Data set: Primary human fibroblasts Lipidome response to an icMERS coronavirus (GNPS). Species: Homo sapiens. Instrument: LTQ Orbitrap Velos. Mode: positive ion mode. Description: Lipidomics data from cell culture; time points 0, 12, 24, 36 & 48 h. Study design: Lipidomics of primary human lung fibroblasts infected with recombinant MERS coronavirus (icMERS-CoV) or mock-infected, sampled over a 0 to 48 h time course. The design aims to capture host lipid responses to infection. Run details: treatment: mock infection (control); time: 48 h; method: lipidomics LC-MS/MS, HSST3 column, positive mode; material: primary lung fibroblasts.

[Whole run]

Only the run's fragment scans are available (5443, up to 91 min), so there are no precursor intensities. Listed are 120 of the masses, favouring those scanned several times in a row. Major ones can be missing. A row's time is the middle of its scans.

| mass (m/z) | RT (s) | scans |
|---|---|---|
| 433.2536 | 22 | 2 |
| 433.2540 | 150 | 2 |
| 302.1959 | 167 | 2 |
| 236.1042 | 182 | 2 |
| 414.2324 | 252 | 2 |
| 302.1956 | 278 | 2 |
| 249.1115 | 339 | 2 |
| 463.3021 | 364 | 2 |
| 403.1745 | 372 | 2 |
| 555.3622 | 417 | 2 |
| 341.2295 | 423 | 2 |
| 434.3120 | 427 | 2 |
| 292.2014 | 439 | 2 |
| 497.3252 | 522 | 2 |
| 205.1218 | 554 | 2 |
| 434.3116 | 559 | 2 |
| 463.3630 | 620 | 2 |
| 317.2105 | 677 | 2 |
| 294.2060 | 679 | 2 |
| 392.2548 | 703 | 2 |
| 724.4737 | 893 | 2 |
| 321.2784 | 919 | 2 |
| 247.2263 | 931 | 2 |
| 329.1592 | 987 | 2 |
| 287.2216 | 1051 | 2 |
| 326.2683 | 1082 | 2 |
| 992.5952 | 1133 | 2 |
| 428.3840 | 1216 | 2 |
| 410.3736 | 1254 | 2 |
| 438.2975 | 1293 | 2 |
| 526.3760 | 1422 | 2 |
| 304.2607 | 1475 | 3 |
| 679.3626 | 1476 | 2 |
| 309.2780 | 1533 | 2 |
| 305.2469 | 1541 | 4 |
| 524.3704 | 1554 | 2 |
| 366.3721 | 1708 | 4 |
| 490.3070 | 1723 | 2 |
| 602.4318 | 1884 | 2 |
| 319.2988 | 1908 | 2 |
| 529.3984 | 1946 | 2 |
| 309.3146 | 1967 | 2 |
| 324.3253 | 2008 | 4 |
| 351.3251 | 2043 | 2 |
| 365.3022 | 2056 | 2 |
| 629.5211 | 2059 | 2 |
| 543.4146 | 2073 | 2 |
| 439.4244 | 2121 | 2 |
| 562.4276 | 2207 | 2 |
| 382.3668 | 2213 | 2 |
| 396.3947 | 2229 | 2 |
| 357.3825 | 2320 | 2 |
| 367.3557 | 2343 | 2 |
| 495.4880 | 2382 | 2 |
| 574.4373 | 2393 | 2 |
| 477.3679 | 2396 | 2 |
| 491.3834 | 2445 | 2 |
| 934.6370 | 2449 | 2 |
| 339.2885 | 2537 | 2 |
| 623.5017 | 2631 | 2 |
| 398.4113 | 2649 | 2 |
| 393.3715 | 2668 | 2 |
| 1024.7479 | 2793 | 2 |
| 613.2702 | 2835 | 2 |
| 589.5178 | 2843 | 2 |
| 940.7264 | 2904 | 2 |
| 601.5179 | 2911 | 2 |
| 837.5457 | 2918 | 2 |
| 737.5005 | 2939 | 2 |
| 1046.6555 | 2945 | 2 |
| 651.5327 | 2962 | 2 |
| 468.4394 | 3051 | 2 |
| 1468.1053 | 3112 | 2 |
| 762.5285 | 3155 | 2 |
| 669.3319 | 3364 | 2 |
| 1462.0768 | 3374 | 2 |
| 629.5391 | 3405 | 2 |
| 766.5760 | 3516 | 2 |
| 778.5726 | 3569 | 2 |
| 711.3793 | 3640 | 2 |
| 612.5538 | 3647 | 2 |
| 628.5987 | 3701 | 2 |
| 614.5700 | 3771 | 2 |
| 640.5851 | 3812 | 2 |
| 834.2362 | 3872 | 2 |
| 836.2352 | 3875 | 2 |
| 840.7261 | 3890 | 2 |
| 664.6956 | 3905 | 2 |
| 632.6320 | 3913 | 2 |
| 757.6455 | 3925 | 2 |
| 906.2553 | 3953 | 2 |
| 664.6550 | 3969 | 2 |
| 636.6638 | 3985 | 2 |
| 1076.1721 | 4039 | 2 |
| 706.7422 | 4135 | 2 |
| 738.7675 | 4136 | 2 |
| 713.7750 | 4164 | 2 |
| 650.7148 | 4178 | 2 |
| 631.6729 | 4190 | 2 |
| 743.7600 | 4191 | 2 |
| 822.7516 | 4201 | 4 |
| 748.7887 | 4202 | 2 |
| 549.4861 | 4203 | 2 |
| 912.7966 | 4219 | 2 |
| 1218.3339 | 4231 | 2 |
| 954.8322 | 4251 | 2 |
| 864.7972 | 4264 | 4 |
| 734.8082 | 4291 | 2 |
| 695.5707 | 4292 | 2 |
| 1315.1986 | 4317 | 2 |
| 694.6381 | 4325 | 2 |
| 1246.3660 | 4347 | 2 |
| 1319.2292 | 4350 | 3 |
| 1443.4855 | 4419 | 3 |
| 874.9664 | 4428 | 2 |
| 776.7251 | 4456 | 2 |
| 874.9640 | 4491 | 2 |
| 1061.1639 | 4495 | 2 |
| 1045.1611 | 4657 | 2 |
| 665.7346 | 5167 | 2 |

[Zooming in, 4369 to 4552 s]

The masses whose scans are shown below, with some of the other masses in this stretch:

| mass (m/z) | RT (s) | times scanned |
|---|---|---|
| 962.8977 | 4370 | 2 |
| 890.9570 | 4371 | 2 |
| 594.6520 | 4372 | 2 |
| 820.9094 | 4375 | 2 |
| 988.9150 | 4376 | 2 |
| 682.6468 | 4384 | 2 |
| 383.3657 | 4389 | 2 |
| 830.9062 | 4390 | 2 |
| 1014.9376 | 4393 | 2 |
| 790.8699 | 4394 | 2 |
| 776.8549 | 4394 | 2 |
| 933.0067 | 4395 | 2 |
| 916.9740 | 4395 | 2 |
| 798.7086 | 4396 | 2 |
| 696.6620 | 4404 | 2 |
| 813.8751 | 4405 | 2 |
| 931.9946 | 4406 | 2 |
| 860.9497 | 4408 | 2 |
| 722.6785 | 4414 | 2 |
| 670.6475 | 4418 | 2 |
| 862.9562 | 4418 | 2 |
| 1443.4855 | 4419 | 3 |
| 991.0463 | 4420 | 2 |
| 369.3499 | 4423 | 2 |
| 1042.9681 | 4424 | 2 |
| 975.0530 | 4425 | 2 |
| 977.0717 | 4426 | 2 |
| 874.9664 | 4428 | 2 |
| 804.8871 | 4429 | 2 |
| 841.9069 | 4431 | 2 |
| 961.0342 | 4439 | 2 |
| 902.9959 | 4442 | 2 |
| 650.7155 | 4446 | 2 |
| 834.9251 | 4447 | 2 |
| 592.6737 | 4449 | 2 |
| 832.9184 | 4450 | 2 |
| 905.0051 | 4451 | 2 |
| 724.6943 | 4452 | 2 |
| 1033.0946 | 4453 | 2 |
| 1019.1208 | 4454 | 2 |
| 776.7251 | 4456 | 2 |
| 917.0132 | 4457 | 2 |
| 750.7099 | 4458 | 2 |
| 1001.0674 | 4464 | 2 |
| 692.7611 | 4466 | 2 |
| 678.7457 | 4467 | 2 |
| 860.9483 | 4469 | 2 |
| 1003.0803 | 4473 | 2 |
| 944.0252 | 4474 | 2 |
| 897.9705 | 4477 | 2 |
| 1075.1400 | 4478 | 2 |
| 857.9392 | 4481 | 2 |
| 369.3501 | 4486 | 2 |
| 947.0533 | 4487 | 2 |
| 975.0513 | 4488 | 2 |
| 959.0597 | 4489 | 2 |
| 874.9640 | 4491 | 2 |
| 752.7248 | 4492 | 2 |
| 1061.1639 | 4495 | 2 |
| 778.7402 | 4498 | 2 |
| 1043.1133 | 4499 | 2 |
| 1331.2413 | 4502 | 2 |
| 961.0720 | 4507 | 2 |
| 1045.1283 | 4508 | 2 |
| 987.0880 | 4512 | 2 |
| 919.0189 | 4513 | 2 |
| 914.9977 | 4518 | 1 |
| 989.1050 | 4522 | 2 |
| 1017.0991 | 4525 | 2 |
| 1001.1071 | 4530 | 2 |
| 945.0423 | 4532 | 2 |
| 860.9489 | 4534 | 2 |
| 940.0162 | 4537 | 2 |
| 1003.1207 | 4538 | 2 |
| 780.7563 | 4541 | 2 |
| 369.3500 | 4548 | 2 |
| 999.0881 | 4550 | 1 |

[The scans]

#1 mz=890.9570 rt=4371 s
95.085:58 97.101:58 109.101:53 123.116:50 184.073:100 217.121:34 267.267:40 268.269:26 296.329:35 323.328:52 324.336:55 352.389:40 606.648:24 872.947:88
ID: Mass differences fit H2O to 872.947. Low-mass fragments fit 123.116 C9H15+, 109.101 C8H13+, 97.101 C7H13+, 95.085 C7H11+.

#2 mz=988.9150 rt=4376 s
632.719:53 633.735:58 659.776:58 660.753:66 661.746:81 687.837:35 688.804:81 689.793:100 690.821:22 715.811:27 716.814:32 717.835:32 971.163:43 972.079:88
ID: Best ion formula, uncertain: C63H120NO6+. What was isolated is the M+2 isotope of that ion.

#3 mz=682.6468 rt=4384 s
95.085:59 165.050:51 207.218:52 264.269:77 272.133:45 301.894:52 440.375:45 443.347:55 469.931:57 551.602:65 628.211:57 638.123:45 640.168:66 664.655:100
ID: Best ion formula, uncertain: C46H84NO2+. This scan alone may not settle the call.

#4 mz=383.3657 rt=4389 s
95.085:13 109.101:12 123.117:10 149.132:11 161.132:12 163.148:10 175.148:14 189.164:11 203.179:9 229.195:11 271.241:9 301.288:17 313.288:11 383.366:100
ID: Ion formula C28H47+; adduct and structure open. (p = 0.95). Likely class: Steroids and steroid derivatives.
Peak assignments: 95.085 = C7H11+; 109.101 = C8H13+; 123.117 = C9H15+; 149.132 = C11H17+; 161.132 = C12H17+; 163.148 = C12H19+; 175.148 = C13H19+; 189.164 = C14H21+ (C14H26 lost); 203.179 = C15H23+ (C13H24 lost); 229.195 = C17H25+ (C11H22 lost); 271.241 = C20H31+ (C8H16 lost); 301.288 = C22H37+ (C6H10 lost); 313.288 = C23H37+ (C5H10 lost); 383.366 = precursor

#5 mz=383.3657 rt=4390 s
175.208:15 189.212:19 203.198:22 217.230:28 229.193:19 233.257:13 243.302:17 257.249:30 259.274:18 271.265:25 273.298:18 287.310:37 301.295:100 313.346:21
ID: Ion formula C28H47+; adduct and structure open. This scan alone may not settle the call. Some main peaks are unassigned, so the spectrum may be mixed.

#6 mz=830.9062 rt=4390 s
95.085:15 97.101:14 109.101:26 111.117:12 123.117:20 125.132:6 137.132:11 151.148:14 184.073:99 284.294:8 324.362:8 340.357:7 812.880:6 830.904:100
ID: Low-mass fragments fit 151.148 C11H19+, 137.132 C10H17+, 125.132 C9H17+, 123.117 C9H15+, 111.117 C8H15+, 109.101 C8H13+, 97.101 C7H13+, 95.085 C7H11+.

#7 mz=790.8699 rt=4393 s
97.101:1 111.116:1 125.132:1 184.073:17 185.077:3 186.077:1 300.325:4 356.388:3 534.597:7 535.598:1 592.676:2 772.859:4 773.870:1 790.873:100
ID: Mass differences fit H2O to 772.859. Low-mass fragments fit 111.116 C8H15+.

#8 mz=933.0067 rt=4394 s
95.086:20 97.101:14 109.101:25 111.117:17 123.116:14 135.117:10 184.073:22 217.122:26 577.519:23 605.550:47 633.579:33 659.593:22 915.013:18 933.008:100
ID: Low-mass fragments fit 135.117 C10H15+, 123.116 C9H15+, 111.117 C8H15+, 109.101 C8H13+, 97.101 C7H13+, 95.086 C7H11+.

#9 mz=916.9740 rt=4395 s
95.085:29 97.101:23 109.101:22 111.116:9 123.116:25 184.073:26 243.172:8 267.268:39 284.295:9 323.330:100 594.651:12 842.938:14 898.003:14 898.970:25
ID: Low-mass fragments fit 123.116 C9H15+, 111.116 C8H15+, 109.101 C8H13+, 97.101 C7H13+, 95.085 C7H11+.

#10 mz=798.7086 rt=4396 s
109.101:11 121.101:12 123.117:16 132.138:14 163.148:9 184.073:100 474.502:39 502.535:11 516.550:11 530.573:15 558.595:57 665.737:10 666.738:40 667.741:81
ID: Low-mass fragments fit 163.148 C12H19+, 132.138 C7H18NO+, 123.117 C9H15+, 121.101 C9H13+, 109.101 C8H13+.

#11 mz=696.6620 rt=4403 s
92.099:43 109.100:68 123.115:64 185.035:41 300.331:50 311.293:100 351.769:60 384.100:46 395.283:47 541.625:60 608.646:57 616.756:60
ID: Tentatively SE 29:1/18:1, CCCCCCCCC=CCCCCCCCC(=O)OC1CCC2(C)C(=CCC3C2CCC2(C)C(C(C)CCC(CC)C(C)C)CCC32)C1 or a related isomer (C47H82O2, [M+NH4]+).

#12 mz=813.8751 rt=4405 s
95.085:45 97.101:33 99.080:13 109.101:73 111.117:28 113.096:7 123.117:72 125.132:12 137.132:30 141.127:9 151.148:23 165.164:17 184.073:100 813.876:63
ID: Low-mass fragments fit 165.164 C12H21+, 151.148 C11H19+, 137.132 C10H17+, 125.132 C9H17+, 123.117 C9H15+, 111.117 C8H15+, 109.101 C8H13+, 97.101 C7H13+, 95.085 C7H11+.

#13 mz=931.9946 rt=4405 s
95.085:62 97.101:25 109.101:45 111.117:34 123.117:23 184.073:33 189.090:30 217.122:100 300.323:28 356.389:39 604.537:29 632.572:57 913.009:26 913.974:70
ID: Low-mass fragments fit 123.117 C9H15+, 111.117 C8H15+, 109.101 C8H13+, 97.101 C7H13+, 95.085 C7H11+.

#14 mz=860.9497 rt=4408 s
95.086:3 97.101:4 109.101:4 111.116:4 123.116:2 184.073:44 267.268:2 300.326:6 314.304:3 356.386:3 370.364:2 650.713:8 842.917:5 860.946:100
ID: Low-mass fragments fit 111.116 C8H15+, 109.101 C8H13+, 97.101 C7H13+, 95.086 C7H11+.

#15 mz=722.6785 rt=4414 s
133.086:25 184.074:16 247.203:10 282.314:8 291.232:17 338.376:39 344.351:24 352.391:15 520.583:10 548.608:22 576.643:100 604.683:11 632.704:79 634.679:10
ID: Best ion formula, uncertain: C49H88NO2+. This scan alone may not settle the call. (p = 0.81).
Peak assignments: 282.314 = C19H40N+; 291.232 = C19H31O2+; 338.376 = C23H48N+; 344.351 = C21H46NO2+; 520.583 = C36H74N+; 548.608 = C38H78N+ (C11H10O2 lost); 576.643 = C40H82N+ (C9H6O2 lost)

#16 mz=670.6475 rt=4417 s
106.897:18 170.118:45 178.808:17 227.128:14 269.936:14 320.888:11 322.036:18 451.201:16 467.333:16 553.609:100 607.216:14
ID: Best ion formula, uncertain: C45H84NO2+.

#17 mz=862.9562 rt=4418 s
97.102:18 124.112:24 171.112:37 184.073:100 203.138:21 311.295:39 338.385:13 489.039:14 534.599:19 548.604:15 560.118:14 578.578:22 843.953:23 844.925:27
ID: Low-mass fragments fit 124.112 C8H14N+, 97.102 C7H13+.

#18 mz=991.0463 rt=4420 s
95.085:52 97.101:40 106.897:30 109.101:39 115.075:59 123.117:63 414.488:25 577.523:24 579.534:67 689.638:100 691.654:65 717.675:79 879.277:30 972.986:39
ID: Low-mass fragments fit 123.117 C9H15+, 109.101 C8H13+, 97.101 C7H13+, 95.085 C7H11+.

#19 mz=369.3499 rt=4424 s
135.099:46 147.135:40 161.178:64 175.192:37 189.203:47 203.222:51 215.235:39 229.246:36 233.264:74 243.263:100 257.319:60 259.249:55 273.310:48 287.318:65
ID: Ion formula C27H45+; adduct and structure open. This scan alone may not settle the call. Some main peaks are unassigned, so the spectrum may be mixed.

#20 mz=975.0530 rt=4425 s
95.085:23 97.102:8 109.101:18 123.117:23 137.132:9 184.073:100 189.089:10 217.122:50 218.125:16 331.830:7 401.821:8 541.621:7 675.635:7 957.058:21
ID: Low-mass fragments fit 137.132 C10H17+, 123.117 C9H15+, 109.101 C8H13+, 97.102 C7H13+, 95.085 C7H11+.

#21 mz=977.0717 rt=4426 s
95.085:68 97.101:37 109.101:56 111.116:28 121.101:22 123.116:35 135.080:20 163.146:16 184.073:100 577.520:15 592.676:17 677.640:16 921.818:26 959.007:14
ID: Low-mass fragments fit 123.116 C9H15+, 121.101 C9H13+, 111.116 C8H15+, 109.101 C8H13+, 97.101 C7H13+, 95.085 C7H11+.

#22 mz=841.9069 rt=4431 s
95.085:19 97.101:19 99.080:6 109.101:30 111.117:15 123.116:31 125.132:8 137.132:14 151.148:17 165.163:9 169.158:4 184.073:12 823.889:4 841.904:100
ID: Low-mass fragments fit 165.163 C12H21+, 151.148 C11H19+, 137.132 C10H17+, 125.132 C9H17+, 123.116 C9H15+, 111.117 C8H15+, 109.101 C8H13+, 97.101 C7H13+, 95.085 C7H11+.

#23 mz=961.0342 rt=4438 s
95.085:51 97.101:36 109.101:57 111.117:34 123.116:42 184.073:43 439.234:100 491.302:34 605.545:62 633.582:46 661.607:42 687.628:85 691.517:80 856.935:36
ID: Low-mass fragments fit 123.116 C9H15+, 111.117 C8H15+, 109.101 C8H13+, 97.101 C7H13+, 95.085 C7H11+.

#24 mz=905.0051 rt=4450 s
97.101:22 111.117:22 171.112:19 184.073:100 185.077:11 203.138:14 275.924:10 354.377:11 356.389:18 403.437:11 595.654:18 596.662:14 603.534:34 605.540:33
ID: Low-mass fragments fit 111.117 C8H15+, 97.101 C7H13+.

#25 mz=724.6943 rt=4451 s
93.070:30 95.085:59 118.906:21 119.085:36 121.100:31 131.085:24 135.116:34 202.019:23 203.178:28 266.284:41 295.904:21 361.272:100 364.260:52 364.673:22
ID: Best ion formula, uncertain: C49H90NO2+.

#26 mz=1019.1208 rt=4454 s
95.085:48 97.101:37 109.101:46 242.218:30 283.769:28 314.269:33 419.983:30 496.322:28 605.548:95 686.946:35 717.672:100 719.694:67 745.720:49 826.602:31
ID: Low-mass fragments fit 109.101 C8H13+, 97.101 C7H13+, 95.085 C7H11+.

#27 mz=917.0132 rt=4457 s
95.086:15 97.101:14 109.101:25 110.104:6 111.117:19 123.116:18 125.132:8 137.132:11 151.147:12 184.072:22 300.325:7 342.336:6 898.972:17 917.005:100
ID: Low-mass fragments fit 151.147 C11H19+, 137.132 C10H17+, 125.132 C9H17+, 123.116 C9H15+, 111.117 C8H15+, 109.101 C8H13+, 97.101 C7H13+, 95.086 C7H11+.

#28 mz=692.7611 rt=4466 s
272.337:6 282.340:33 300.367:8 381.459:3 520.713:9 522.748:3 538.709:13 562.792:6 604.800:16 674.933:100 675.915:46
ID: Likely inorganic or metal-containing ion. This scan alone may not settle the call. (p = 0.68)

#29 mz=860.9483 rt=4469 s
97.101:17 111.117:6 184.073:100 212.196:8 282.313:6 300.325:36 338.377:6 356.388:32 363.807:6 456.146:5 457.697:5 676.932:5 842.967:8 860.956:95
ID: Low-mass fragments fit 111.117 C8H15+, 97.101 C7H13+.

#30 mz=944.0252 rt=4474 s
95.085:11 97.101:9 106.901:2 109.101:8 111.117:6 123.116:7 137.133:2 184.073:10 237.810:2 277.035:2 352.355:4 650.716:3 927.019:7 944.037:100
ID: Low-mass fragments fit 137.133 C10H17+, 123.116 C9H15+, 111.117 C8H15+, 109.101 C8H13+, 97.101 C7H13+, 95.085 C7H11+.

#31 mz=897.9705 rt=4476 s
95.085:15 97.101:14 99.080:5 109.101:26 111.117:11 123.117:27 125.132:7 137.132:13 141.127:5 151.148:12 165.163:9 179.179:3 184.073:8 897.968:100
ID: Low-mass fragments fit 165.163 C12H21+, 151.148 C11H19+, 137.132 C10H17+, 125.132 C9H17+, 123.117 C9H15+, 111.117 C8H15+, 109.101 C8H13+, 97.101 C7H13+, 95.085 C7H11+.

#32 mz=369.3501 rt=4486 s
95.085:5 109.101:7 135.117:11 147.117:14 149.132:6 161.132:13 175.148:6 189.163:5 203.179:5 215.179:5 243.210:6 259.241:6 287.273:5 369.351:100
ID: Ion formula C27H45+; adduct and structure open. (p = 1.00). Likely class: Steroids and steroid derivatives.
Peak assignments: 95.085 = C7H11+; 109.101 = C8H13+; 135.117 = C10H15+; 147.117 = C11H15+; 149.132 = C11H17+; 161.132 = C12H17+; 175.148 = C13H19+ (C14H26 lost); 189.163 = C14H21+ (C13H24 lost); 203.179 = C15H23+ (C12H22 lost); 215.179 = C16H23+ (C11H22 lost); 243.210 = C18H27+ (C9H18 lost); 259.241 = C19H31+ (C8H14 lost); 287.273 = C21H35+ (C6H10 lost); 369.351 = precursor

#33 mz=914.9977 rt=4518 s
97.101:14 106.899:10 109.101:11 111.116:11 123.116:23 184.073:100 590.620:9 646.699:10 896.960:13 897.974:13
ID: Mass differences fit NH3 to 897.974. Low-mass fragments fit 123.116 C9H15+, 111.116 C8H15+, 109.101 C8H13+, 97.101 C7H13+.

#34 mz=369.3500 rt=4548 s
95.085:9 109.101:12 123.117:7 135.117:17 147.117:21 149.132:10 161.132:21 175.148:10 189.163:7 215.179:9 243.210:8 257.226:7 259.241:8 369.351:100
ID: Ion formula C27H45+; adduct and structure open. (p = 1.00). Likely class: Steroids and steroid derivatives.
Peak assignments: 95.085 = C7H11+; 109.101 = C8H13+; 123.117 = C9H15+; 135.117 = C10H15+; 147.117 = C11H15+; 149.132 = C11H17+; 161.132 = C12H17+; 175.148 = C13H19+ (C14H26 lost); 189.163 = C14H21+ (C13H24 lost); 215.179 = C16H23+ (C11H22 lost); 243.210 = C18H27+ (C9H18 lost); 257.226 = C19H29+ (C8H16 lost); 259.241 = C19H31+ (C8H14 lost); 369.351 = precursor

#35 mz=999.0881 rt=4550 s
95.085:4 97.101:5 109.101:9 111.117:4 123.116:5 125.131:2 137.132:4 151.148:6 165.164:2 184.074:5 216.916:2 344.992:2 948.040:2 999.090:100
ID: Low-mass fragments fit 165.164 C12H21+, 151.148 C11H19+, 137.132 C10H17+, 123.116 C9H15+, 111.117 C8H15+, 109.101 C8H13+, 97.101 C7H13+, 95.085 C7H11+.

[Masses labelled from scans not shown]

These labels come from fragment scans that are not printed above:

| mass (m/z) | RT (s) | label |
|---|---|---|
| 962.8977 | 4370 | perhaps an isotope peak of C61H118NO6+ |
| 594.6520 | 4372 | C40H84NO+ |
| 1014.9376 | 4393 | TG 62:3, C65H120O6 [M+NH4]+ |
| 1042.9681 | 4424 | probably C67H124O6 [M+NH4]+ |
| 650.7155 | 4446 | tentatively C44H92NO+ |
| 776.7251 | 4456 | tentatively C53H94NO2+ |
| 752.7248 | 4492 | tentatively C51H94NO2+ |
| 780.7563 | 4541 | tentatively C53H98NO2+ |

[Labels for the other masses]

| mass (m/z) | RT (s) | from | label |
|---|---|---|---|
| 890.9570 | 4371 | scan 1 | not assigned |
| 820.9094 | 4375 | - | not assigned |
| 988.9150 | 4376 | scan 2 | perhaps an isotope peak of C63H120NO6+ |
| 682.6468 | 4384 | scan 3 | tentatively C46H84NO2+ |
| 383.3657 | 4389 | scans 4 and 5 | C28H47+ |
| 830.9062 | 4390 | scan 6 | not assigned |
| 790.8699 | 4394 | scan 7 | not assigned |
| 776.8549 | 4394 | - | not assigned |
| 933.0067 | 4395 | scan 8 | not assigned |
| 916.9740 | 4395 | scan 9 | not assigned |
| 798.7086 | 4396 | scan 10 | not assigned |
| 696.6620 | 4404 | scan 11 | tentatively SE 29:1/18:1 or an isomer, C47H82O2 [M+NH4]+ |
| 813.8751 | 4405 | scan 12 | not assigned |
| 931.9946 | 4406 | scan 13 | not assigned |
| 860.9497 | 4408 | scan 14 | not assigned |
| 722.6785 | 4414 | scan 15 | tentatively C49H88NO2+ |
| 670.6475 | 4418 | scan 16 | tentatively C45H84NO2+ |
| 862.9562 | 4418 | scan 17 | not assigned |
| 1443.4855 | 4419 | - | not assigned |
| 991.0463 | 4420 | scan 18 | not assigned |
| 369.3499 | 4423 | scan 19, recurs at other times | probably C27H45+ (the spectrum may be mixed) (perhaps background, or a peak's tail) |
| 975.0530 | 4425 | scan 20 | not assigned |
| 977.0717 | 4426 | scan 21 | not assigned |
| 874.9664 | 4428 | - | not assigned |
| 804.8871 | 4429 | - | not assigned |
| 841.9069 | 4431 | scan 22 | not assigned |
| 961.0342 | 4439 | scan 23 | not assigned |
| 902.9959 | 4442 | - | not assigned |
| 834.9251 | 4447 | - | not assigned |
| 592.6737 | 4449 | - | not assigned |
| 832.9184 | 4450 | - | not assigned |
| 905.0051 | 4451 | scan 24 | not assigned |
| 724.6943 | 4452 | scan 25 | tentatively C49H90NO2+ |
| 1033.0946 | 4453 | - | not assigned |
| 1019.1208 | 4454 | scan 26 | not assigned |
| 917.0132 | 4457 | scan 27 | not assigned |
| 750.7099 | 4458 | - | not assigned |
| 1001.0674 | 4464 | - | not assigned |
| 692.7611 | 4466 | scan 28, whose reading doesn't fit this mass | not assigned |
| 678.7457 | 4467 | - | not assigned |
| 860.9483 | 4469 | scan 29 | not assigned |
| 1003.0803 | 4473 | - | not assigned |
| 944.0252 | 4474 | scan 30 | not assigned |
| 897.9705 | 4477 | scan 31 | not assigned |
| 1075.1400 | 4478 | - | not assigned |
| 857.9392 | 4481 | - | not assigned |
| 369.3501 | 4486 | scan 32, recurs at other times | C27H45+ (perhaps background, or a peak's tail) |
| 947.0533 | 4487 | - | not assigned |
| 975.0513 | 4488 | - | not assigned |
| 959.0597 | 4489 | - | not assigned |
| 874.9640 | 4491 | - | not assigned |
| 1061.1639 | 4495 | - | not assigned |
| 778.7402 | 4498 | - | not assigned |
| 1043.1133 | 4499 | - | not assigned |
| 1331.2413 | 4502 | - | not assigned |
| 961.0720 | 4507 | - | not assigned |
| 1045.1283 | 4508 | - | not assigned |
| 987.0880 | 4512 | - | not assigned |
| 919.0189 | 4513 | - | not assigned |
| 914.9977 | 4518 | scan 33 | not assigned |
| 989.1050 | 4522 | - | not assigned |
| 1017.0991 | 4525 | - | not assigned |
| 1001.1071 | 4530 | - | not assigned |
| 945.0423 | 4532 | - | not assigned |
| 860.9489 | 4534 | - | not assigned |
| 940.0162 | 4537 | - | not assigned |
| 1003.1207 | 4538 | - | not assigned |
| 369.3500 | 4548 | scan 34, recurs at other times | C27H45+ (perhaps background, or a peak's tail) |
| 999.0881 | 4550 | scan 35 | not assigned |